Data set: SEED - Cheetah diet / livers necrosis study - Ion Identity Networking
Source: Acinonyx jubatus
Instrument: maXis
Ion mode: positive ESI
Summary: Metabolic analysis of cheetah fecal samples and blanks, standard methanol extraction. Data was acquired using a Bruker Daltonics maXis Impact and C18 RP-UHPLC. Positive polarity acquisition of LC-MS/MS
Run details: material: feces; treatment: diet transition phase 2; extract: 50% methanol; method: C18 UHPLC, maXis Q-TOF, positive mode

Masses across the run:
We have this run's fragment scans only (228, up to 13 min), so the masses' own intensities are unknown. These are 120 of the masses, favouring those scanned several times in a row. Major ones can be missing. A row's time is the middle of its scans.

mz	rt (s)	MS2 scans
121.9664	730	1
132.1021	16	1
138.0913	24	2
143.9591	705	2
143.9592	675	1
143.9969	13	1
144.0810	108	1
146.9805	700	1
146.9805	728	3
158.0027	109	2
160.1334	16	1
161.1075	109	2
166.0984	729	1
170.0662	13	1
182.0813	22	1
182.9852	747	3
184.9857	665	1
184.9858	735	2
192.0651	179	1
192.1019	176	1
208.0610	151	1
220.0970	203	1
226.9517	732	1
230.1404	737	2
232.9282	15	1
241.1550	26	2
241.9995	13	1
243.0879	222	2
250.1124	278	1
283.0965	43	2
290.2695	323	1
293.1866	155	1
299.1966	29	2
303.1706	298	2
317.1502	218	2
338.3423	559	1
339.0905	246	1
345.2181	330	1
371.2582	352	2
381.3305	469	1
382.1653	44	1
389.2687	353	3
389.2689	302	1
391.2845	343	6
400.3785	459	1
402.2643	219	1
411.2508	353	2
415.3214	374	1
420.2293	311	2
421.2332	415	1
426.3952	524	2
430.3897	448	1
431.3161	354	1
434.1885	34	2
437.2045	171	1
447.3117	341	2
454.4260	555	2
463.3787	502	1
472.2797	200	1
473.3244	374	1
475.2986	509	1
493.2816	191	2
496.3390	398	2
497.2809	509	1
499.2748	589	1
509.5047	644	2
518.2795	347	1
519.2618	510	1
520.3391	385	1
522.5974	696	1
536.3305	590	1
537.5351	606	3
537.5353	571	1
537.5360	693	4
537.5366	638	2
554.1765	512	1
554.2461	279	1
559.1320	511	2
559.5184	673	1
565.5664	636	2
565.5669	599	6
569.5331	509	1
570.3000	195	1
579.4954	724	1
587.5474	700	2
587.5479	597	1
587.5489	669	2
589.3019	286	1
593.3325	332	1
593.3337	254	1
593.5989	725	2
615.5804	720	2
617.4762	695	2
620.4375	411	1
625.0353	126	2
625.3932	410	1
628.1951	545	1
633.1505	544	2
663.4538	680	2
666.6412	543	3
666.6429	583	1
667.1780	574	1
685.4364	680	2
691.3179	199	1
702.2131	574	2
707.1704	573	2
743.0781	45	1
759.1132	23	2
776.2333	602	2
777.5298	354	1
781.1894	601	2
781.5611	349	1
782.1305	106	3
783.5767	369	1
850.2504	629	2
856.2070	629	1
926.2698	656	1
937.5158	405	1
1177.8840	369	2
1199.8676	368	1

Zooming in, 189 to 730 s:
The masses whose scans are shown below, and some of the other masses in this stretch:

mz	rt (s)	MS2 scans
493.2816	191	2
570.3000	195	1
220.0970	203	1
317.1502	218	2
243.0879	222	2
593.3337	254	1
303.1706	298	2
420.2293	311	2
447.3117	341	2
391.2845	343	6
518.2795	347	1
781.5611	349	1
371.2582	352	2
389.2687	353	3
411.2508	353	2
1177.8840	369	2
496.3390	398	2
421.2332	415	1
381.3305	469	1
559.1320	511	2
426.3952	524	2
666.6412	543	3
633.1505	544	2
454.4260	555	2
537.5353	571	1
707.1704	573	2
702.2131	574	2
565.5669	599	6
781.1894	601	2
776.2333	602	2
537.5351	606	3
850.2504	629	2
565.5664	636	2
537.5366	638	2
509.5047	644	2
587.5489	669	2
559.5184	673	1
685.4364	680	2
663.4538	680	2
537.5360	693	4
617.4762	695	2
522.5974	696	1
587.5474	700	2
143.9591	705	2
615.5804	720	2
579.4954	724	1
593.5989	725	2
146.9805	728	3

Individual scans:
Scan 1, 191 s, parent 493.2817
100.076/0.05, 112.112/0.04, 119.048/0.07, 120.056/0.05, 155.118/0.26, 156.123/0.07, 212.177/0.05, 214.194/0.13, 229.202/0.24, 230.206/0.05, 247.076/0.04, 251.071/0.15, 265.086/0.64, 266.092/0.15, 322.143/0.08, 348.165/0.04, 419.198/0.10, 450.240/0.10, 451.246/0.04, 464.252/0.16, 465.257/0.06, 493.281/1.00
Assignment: Ion C28H37N4O4+, likely [M+H]+ of C28H36N4O4; structure open.
Chance of each structure for C28H36N4O4 [M+H]+:
- O=C1C2c3cc(ccc3OC2c2ccc(O)cc2)C2CC(O)=NCCCN1CCCCNCCCN2, p=0.27
- O=C1CC2NCCCNCCCCN(CCCN1)C(=O)C=Cc1ccc(O)c(c1)Oc1ccc2cc1, p=0.15
- O=C1CC2NCCCNCCCCN(CCCN1)C(=O)C1c3c(cccc32)OC1c1ccc(O)cc1, p=0.14
- not listed, p=0.44
Peak assignments:
- 493.281: precursor
- 450.240: C26H32N3O4+
- 419.198: C25H27N2O4+
- 265.086: C17H13O3+
- 251.071: C16H11O3+
- 247.076: C17H11O2+
- 229.202: C11H25N4O+
- 155.118: C8H15N2O+
- 120.056: C6H6N3+
- 112.112: C7H14N+
- 100.076: C5H10NO+

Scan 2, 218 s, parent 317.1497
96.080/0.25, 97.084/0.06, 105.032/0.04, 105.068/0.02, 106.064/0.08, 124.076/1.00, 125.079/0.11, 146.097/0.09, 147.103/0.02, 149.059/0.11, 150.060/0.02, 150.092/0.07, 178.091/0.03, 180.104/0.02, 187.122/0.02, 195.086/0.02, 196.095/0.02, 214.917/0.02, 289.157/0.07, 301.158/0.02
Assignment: Ion C17H21N2O4+, likely [M+H]+ of C17H20N2O4; structure open. A better scan would help confirm this.
Chance of each structure for C17H20N2O4 [M+H]+:
- Cc1c(C=O)[nH]c(Cc2[nH]c(C=O)c(C)c2CCC(=O)O)c1C (in silico), p=0.12
- Cc1c(C=O)[nH]c(Cc2[nH]c(C=O)c(CCC(=O)O)c2C)c1C (in silico), p=0.03
- not listed, p=0.85
Peak assignments:
- 150.092: C9H12NO+
- 146.097: C10H12N+
- 124.076: C7H10NO+
- 96.080: C6H10N+

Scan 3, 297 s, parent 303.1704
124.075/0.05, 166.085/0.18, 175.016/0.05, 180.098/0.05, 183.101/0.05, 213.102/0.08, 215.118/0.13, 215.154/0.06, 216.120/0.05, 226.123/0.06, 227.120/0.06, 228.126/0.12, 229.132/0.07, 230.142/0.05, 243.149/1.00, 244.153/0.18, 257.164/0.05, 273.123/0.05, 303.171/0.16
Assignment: [M+H]+ of C17H22N2O3; a weak lead is CCC1=C(C)C(=O)NC1=Cc1[nH]c(C)c(CCC(=O)O)c1C or something close to it.
Chance of each structure for C17H22N2O3 [M+H]+:
- CCC1=C(C)C(=O)NC1=Cc1[nH]c(C)c(CCC(=O)O)c1C, p=0.20
- CCC1=C(CC)C(=Cc2[nH]cc(CCC(=O)O)c2C)NC1=O, p=0.04
- CCC1=C(C)C(=O)NC1=Cc1cc(C)c(CCCC(=O)O)[nH]1, p=0.03
- not listed, p=0.73
Peak assignments:
- 303.171: precursor
- 273.123: C15H17N2O3+
- 257.164: C16H21N2O+
- 243.149: C15H19N2O+
- 228.126: C14H16N2O+•
- 226.123: C15H16NO+
- 215.154: C14H19N2+
- 215.118: C13H15N2O+
- 213.102: C13H13N2O+
- 183.101: C10H15O3+
- 166.085: C9H12NO2+
- 124.075: C7H10NO+

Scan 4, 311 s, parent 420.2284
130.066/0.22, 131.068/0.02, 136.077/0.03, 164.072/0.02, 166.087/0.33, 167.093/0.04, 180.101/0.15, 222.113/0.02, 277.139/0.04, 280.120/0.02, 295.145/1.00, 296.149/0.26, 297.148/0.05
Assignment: Best ion formula, uncertain: C25H30N3O3+.
Peak assignments:
- 295.145: C18H19N2O2+
- 180.101: C10H14NO2+
- 166.087: C9H12NO2+
- 130.066: C9H8N+

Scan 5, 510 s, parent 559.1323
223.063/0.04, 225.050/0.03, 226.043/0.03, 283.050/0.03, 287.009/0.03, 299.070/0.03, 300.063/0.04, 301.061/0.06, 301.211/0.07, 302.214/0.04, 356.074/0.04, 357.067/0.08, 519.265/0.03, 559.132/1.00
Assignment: Reads as siloxane background ion. A better scan would help confirm this.

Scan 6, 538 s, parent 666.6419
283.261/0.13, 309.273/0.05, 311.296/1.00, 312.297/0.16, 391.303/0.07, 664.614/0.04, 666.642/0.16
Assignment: Candidate ion formulas, none certain: C42H84NO4+, score 0.31. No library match.

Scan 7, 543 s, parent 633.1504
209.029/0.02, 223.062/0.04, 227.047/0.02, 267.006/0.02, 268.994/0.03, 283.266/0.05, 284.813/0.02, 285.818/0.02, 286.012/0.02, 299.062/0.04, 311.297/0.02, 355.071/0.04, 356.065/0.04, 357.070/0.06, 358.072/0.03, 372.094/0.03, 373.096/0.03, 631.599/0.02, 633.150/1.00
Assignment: Reads as siloxane background ion. A better scan would help confirm this.

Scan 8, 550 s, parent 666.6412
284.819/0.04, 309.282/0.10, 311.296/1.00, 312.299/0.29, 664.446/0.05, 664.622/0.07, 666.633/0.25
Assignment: Candidate ion formulas, none certain: C42H84NO4+, score 0.56. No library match.

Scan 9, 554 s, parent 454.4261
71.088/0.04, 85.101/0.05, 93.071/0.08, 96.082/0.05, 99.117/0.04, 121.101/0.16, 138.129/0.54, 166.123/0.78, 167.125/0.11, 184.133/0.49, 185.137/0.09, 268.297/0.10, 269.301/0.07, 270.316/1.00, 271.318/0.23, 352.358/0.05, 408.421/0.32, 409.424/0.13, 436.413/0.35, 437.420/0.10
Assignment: [M+H]+ of C28H55NO3; a weak lead is 10-(octadecylamino)-10-oxodecanoic acid, CCCCCCCCCCCCCCCCCCNC(=O)CCCCCCCCC(=O)O or something close to it. Likely class: Fatty Acyls.
Peak assignments:
- 408.421: C27H54NO+
- 352.358: C23H46NO+
- 270.316: C18H40N+
- 184.133: C10H18NO2+
- 166.123: C10H16NO+
- 121.101: C9H13+
- 99.117: C7H15+
- 93.071: C7H9+
- 85.101: C6H13+

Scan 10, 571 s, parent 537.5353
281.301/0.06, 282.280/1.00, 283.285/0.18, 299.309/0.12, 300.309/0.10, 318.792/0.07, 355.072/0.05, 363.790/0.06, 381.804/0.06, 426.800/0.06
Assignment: [M+H]+ of C34H68N2O2; a weak lead is N-[2-(hexadecanoylamino)ethyl]hexadecanamide, CCCCCCCCCCCCCCCC(=O)NCCNC(=O)CCCCCCCCCCCCCCC or something close to it. Likely class: Fatty Acyls. A better scan would help confirm this.
Peak assignments:
- 282.280: C18H36NO+

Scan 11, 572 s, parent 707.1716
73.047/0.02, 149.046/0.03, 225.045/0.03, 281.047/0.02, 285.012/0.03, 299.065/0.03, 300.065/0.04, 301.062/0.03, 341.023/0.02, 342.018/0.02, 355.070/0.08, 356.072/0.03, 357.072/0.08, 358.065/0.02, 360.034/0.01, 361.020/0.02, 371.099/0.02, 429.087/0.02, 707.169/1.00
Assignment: Reads as siloxane background ion. A better scan would help confirm this.

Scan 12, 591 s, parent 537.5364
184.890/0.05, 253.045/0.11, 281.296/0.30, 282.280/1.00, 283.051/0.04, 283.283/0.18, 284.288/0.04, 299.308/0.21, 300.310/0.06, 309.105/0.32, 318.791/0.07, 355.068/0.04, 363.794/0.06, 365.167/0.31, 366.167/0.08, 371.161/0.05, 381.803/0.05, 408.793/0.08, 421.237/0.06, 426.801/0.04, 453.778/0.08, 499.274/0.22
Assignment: [M+H]+ of C34H68N2O2; probably N-[2-(hexadecanoylamino)ethyl]hexadecanamide, CCCCCCCCCCCCCCCC(=O)NCCNC(=O)CCCCCCCCCCCCCCC or a near isomer.

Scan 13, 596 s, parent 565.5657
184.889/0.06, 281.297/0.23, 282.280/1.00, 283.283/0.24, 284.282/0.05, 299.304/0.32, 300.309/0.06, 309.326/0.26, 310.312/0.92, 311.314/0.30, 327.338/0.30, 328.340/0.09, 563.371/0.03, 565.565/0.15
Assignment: [M+H]+ of C36H72N2O2; probably N-[2-(hexadecanoylamino)ethyl]octadecanamide, CCCCCCCCCCCCCCCCCC(=O)NCCNC(=O)CCCCCCCCCCCCCCC or a near isomer. Likely class: Fatty Acyls.
Peak assignments:
- 565.565: precursor
- 327.338: C20H43N2O+
- 310.312: C20H40NO+
- 309.326: C20H41N2+
- 282.280: C18H36NO+

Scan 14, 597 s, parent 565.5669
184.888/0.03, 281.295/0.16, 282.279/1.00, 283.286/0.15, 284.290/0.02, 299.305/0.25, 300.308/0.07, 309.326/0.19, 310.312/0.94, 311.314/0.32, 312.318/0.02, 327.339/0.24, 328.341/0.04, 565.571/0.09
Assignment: [M+H]+ of C36H72N2O2; probably N-[2-(hexadecanoylamino)ethyl]octadecanamide, CCCCCCCCCCCCCCCCCC(=O)NCCNC(=O)CCCCCCCCCCCCCCC or a near isomer. Likely class: Fatty Acyls.
Peak assignments:
- 565.571: precursor
- 310.312: C20H40NO+
- 309.326: C20H41N2+
- 299.305: C18H39N2O+
- 282.279: C18H36NO+
- 281.295: C18H37N2+

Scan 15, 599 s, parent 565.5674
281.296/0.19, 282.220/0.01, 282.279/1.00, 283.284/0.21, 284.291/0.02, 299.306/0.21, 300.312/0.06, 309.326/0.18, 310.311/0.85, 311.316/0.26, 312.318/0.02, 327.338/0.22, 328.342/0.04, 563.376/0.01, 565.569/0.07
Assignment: [M+H]+ of C36H72N2O2; probably N-[2-(hexadecanoylamino)ethyl]octadecanamide, CCCCCCCCCCCCCCCCCC(=O)NCCNC(=O)CCCCCCCCCCCCCCC or a near isomer. Likely class: Fatty Acyls.
Peak assignments:
- 565.569: precursor
- 327.338: C20H43N2O+
- 310.311: C20H40NO+
- 309.326: C20H41N2+
- 299.306: C18H39N2O+
- 282.279: C18H36NO+
- 281.296: C18H37N2+

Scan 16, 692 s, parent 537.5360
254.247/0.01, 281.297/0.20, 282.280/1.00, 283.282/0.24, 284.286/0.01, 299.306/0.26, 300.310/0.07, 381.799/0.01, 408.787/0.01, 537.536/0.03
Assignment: [M+H]+ of C34H68N2O2; a weak lead is N-[2-(hexadecanoylamino)ethyl]hexadecanamide, CCCCCCCCCCCCCCCC(=O)NCCNC(=O)CCCCCCCCCCCCCCC or something close to it. Likely class: Fatty Acyls.
Peak assignments:
- 537.536: precursor
- 299.306: C18H39N2O+
- 282.280: C18H36NO+
- 281.297: C18H37N2+

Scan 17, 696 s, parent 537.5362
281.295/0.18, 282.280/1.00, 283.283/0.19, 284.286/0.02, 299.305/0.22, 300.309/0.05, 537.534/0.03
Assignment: [M+H]+ of C34H68N2O2; a weak lead is N-[2-(hexadecanoylamino)ethyl]hexadecanamide, CCCCCCCCCCCCCCCC(=O)NCCNC(=O)CCCCCCCCCCCCCCC or something close to it. Likely class: Fatty Acyls.
Peak assignments:
- 537.534: precursor
- 299.305: C18H39N2O+
- 282.280: C18H36NO+
- 281.295: C18H37N2+

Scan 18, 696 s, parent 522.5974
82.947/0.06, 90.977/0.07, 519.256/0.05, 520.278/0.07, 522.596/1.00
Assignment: Composition C36H76N+; not identified further.

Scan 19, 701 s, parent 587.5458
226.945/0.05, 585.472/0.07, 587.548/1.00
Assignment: Reads as inorganic or metal-containing ion. A better scan would help confirm this.

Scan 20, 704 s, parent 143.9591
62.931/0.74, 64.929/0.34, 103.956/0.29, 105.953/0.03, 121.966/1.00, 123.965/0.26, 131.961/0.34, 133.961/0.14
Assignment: Reads as inorganic or metal-containing ion.

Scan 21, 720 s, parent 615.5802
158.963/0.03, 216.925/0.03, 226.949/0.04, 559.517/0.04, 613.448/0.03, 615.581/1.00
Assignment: Reads as inorganic or metal-containing ion.

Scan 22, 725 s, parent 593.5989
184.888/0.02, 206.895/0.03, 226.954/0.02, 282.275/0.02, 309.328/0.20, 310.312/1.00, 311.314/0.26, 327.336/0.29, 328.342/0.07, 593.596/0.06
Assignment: Best ion formula, uncertain: C38H77N2O2+. The call may need more than this one scan.

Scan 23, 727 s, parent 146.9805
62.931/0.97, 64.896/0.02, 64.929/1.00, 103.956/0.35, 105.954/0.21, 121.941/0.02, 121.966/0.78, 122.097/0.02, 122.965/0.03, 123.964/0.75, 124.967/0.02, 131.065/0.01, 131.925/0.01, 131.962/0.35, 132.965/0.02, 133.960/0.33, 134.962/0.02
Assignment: Reads as inorganic or metal-containing ion.

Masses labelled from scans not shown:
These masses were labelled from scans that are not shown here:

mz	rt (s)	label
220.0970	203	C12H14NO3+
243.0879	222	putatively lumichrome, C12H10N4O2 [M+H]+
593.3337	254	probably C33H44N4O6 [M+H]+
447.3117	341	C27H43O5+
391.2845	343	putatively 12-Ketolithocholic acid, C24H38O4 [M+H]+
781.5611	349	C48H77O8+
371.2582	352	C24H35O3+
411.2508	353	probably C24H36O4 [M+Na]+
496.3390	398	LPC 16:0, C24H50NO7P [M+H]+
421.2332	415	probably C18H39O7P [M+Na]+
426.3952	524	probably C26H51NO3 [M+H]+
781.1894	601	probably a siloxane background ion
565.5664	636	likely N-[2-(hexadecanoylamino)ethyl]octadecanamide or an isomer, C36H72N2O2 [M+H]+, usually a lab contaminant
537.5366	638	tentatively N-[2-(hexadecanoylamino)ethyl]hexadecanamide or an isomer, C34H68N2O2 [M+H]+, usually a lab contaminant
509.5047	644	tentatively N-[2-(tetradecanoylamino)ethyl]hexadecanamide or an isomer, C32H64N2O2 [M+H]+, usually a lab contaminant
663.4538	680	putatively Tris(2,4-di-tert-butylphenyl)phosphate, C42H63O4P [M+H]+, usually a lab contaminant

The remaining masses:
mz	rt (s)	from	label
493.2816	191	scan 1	probably C28H36N4O4 [M+H]+
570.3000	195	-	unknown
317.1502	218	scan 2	probably C17H20N2O4 [M+H]+
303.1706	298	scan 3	tentatively CCC1=C(C)C(=O)NC1=Cc1[nH]c(C)c(CCC(=O)O)c1C or an isomer, C17H22N2O3 [M+H]+
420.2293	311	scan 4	tentatively C25H30N3O3+
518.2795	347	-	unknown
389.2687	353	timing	probably [M+H]+ of the molecule that gives 411.2508 (C24H36O4)
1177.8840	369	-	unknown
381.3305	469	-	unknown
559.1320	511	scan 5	probably a siloxane background ion
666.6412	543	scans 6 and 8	unknown
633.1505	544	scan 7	probably a siloxane background ion
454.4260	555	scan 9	tentatively 10-(octadecylamino)-10-oxodecanoic acid or an isomer, C28H55NO3 [M+H]+, usually a lab contaminant
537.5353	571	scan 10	tentatively N-[2-(hexadecanoylamino)ethyl]hexadecanamide or an isomer, C34H68N2O2 [M+H]+, usually a lab contaminant
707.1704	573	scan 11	probably a siloxane background ion
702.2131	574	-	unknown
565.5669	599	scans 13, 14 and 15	likely N-[2-(hexadecanoylamino)ethyl]octadecanamide or an isomer, C36H72N2O2 [M+H]+, usually a lab contaminant
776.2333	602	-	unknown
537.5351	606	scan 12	likely N-[2-(hexadecanoylamino)ethyl]hexadecanamide or an isomer, C34H68N2O2 [M+H]+, usually a lab contaminant
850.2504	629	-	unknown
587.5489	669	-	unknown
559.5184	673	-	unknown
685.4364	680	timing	probably [M+Na]+ of the molecule that gives 663.4538 (putatively Tris(2,4-di-tert-butylphenyl)phosphate), usually a lab contaminant
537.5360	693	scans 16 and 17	tentatively N-[2-(hexadecanoylamino)ethyl]hexadecanamide or an isomer, C34H68N2O2 [M+H]+, usually a lab contaminant
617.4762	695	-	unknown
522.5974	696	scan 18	probably C36H76N+
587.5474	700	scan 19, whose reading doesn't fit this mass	unknown
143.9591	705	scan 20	probably an inorganic or metal-containing ion
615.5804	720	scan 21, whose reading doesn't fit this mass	unknown
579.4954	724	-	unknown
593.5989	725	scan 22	tentatively C38H77N2O2+
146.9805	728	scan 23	probably an inorganic or metal-containing ion

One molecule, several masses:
- At 353 s, 2 masses probably come from one molecule, C24H36O4: 411.2508 [M+Na]+ and 389.2687 [M+H]+.
- At 680 s, 2 masses probably come from one molecule, putatively Tris(2,4-di-tert-butylphenyl)phosphate (C42H63O4P), usually a lab contaminant: 663.4538 [M+H]+ and 685.4364 [M+Na]+.